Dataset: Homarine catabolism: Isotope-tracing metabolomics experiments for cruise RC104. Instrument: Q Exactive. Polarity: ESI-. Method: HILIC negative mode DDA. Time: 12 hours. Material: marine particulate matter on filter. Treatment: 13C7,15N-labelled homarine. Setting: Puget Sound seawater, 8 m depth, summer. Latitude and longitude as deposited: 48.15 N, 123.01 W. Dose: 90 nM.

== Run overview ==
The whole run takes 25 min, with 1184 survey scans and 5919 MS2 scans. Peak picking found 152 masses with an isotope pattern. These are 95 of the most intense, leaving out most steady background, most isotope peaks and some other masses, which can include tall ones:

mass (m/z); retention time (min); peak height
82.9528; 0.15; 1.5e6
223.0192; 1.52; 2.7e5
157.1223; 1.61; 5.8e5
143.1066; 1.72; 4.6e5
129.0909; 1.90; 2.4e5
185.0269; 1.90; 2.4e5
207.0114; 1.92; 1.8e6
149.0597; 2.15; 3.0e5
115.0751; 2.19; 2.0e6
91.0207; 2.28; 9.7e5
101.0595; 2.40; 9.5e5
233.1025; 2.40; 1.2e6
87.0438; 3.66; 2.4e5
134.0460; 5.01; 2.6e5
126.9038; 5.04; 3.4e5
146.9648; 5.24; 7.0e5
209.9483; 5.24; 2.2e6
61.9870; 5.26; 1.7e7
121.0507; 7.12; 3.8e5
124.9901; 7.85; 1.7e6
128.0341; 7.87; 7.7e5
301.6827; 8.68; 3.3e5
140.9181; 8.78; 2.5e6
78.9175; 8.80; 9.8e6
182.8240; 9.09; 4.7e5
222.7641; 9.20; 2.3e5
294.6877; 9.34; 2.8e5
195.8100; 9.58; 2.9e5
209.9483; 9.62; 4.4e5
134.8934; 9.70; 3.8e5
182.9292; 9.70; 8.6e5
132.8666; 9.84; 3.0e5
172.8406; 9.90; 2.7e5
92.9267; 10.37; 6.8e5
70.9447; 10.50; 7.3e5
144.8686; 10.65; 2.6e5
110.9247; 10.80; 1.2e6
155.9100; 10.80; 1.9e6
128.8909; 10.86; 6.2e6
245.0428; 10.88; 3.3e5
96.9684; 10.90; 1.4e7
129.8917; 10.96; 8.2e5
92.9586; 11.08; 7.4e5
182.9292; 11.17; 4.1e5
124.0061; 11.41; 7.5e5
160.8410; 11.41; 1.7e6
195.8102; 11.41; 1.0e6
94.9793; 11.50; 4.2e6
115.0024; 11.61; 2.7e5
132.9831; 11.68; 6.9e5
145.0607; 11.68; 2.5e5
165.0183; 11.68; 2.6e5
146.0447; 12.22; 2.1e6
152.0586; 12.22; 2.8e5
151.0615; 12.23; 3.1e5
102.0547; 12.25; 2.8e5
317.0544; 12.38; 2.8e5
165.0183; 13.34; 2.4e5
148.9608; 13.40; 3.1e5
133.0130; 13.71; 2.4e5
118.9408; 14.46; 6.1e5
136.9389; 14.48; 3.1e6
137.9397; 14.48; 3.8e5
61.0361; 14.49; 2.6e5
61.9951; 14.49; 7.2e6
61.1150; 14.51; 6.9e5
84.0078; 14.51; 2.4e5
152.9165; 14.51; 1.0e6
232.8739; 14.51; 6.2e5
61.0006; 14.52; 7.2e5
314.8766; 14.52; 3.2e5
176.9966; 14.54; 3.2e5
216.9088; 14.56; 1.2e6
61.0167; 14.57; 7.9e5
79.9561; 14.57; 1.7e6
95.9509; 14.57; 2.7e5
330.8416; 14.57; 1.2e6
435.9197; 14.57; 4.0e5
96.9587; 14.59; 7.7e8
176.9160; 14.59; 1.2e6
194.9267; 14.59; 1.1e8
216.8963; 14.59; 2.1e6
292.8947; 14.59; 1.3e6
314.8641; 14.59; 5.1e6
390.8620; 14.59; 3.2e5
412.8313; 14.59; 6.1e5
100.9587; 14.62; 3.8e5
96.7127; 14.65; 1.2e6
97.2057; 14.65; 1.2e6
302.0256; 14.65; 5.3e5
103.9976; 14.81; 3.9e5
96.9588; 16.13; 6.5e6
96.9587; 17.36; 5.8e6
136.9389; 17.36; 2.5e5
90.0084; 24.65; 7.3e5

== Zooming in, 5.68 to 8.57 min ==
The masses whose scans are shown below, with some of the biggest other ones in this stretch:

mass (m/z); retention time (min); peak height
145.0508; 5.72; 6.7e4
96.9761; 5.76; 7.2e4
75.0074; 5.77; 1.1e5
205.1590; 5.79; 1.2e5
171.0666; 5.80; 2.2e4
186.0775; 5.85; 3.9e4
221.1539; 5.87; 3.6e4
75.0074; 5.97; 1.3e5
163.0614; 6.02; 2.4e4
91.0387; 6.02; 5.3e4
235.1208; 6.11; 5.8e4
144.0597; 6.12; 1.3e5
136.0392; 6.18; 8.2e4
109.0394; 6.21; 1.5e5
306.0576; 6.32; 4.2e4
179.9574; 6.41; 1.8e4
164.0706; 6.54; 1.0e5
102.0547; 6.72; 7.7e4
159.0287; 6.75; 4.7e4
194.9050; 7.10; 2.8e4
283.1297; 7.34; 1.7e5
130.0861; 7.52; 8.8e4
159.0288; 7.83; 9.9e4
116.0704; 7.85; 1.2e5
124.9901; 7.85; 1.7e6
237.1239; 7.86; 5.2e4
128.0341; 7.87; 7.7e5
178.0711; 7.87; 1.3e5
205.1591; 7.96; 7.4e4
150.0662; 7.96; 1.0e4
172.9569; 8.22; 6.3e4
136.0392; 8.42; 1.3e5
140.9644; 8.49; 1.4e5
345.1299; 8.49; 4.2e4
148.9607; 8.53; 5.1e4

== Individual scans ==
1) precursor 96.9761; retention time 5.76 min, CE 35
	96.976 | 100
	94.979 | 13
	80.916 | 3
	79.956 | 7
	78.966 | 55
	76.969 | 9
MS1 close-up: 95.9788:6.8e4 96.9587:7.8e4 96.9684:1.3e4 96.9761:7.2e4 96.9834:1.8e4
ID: Reads as inorganic or metal-containing ion. The spectrum may be mixed.

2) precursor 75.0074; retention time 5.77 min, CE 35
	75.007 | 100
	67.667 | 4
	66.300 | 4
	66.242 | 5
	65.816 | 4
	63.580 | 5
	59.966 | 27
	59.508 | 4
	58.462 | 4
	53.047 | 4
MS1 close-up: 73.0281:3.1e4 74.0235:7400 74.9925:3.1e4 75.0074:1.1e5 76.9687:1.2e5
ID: Reads as inorganic or metal-containing ion. A better scan would help confirm this.

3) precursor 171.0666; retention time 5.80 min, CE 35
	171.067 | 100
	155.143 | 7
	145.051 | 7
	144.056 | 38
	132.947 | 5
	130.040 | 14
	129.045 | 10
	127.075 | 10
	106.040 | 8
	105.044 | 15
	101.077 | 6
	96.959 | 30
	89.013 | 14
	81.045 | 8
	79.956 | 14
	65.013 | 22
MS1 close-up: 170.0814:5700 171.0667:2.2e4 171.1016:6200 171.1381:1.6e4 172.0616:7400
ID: Ion formula probably C9H7N4-. The call may need more than this one scan. The spectrum may be mixed.

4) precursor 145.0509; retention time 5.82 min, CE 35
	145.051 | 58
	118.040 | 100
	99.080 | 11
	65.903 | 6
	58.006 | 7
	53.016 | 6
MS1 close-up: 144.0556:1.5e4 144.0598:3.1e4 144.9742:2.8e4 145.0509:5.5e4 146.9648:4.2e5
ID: Ion formula probably C6H9O4-. Much of the strong signal is not assigned to this ion.

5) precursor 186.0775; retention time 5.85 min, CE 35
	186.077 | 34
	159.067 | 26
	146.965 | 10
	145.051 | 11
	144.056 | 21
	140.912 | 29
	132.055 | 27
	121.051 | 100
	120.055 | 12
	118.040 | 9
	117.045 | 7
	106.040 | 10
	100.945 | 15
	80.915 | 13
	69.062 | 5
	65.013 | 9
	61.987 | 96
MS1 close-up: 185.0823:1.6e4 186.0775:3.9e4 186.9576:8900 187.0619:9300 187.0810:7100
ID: Ion formula C9H8N5-; adduct and structure open. A better scan would help confirm this.

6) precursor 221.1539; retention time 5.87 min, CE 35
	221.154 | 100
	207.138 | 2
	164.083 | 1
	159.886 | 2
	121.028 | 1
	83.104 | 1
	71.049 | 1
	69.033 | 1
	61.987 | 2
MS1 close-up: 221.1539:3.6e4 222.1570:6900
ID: Ion formula probably C14H21O2-. A better scan would help confirm this.

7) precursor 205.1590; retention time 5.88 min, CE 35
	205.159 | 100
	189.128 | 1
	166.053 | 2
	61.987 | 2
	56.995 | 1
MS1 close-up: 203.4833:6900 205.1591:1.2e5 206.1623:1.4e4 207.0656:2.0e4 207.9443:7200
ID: Ion formula probably C14H21O-.

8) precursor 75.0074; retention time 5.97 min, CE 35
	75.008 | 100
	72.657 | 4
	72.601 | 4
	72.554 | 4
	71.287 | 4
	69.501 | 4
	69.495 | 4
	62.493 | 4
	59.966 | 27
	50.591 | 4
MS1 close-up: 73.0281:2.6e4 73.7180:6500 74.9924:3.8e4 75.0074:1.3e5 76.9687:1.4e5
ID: Reads as inorganic or metal-containing ion. A better scan would help confirm this.

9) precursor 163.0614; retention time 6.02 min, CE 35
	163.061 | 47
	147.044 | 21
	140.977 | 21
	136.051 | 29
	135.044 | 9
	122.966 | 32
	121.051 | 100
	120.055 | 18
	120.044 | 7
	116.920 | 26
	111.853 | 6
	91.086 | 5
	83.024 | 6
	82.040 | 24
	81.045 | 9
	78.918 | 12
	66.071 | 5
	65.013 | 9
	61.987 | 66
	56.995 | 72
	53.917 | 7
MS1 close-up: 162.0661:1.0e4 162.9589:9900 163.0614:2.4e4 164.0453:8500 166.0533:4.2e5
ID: Losses from the precursor: HCN to 136.051, C2H2O to 121.051, HNCO to 120.055.

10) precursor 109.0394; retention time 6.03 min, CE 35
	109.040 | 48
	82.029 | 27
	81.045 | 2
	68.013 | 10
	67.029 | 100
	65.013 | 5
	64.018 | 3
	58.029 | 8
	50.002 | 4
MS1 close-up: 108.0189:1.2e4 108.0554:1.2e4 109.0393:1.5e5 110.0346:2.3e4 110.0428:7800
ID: Losses from the precursor: HCN to 82.029, C2H2O to 67.029.

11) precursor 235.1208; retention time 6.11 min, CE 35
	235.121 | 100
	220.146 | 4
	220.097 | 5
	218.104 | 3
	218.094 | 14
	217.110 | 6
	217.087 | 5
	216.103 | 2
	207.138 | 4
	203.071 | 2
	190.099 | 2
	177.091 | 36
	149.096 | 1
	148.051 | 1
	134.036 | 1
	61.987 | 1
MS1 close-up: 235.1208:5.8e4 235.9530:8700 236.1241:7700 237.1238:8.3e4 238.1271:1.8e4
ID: Losses from the precursor: NH3 to 218.094, H2O to 217.110.

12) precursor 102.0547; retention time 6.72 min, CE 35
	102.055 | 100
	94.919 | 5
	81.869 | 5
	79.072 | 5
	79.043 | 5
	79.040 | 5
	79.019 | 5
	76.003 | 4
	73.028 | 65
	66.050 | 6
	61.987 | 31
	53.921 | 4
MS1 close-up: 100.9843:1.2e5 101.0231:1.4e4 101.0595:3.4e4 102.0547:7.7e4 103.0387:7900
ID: Unknown.

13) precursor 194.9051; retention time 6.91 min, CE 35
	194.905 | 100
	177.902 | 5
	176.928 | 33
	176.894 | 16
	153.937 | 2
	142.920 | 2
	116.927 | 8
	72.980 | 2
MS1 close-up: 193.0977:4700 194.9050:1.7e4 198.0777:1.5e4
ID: Reads as inorganic or metal-containing ion.

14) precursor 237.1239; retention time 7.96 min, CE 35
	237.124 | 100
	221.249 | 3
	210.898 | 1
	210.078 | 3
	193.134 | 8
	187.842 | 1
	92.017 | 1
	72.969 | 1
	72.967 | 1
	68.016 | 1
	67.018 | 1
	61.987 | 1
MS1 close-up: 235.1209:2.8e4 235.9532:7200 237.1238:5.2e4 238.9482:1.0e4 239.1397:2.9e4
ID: Ion formula probably C12H17N2O3-. A better scan would help confirm this.

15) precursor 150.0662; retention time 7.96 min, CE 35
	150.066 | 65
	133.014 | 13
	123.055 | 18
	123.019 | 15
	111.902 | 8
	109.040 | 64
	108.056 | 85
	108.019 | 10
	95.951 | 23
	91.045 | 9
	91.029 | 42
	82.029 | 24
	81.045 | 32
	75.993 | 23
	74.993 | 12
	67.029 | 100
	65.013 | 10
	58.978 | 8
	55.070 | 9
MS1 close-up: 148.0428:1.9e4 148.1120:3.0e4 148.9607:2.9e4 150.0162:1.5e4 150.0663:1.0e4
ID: Losses from the precursor: C2H2O to 108.056. The spectrum may be mixed.

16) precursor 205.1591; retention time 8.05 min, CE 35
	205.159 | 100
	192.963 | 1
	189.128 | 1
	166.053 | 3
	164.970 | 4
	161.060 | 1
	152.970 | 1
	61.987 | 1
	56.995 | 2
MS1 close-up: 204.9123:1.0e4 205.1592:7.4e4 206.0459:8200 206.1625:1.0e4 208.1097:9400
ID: Ion formula probably C14H21O-. A better scan would help confirm this.

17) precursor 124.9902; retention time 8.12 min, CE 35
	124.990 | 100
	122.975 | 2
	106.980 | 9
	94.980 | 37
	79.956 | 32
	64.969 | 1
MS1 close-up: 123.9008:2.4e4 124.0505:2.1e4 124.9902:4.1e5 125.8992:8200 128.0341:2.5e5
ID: Reads as inorganic or metal-containing ion.

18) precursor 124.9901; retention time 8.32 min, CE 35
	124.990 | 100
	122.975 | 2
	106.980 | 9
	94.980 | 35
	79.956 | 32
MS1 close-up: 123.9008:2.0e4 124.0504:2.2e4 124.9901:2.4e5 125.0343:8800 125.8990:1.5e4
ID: Reads as inorganic or metal-containing ion.

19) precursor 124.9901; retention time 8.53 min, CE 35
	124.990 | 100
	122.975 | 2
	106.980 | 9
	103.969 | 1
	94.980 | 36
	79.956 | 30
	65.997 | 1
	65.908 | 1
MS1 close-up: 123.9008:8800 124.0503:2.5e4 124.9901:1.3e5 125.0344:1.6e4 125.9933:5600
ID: Reads as inorganic or metal-containing ion.

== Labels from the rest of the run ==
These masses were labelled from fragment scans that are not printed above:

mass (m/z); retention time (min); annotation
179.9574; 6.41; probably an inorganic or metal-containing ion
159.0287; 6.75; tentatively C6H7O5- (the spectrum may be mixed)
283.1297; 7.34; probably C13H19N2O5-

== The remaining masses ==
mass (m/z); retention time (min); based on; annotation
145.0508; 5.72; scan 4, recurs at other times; tentatively C6H9O4- (the spectrum may be mixed) (perhaps background, or a peak's tail)
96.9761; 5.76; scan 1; probably an inorganic or metal-containing ion
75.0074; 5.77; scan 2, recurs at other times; probably an inorganic or metal-containing ion (perhaps background, or a peak's tail)
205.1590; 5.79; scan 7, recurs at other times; tentatively C14H21O- (perhaps background, or a peak's tail)
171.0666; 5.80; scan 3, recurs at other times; tentatively C9H7N4- (the spectrum may be mixed) (perhaps background, or a peak's tail)
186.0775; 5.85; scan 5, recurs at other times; probably C9H8N5- (perhaps background, or a peak's tail)
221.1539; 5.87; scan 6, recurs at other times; tentatively C14H21O2- (perhaps background, or a peak's tail)
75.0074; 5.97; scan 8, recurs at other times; probably an inorganic or metal-containing ion (perhaps background, or a peak's tail)
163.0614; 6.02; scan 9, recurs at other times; unknown (perhaps background, or a peak's tail)
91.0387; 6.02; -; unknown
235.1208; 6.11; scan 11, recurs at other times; unknown (perhaps background, or a peak's tail)
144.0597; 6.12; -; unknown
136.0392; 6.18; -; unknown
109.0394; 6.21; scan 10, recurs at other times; unknown (perhaps background, or a peak's tail)
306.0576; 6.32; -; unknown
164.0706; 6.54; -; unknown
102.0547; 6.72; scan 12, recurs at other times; unknown (perhaps background, or a peak's tail)
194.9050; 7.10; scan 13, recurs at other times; probably an inorganic or metal-containing ion (perhaps background, or a peak's tail)
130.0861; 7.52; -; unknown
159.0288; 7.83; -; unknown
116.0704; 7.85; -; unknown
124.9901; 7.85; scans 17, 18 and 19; probably an inorganic or metal-containing ion
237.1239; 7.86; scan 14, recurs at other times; tentatively C12H17N2O3- (perhaps background, or a peak's tail)
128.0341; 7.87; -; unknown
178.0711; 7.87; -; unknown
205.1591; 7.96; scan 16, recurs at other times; tentatively C14H21O- (perhaps background, or a peak's tail)
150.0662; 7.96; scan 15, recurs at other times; unknown (perhaps background, or a peak's tail)
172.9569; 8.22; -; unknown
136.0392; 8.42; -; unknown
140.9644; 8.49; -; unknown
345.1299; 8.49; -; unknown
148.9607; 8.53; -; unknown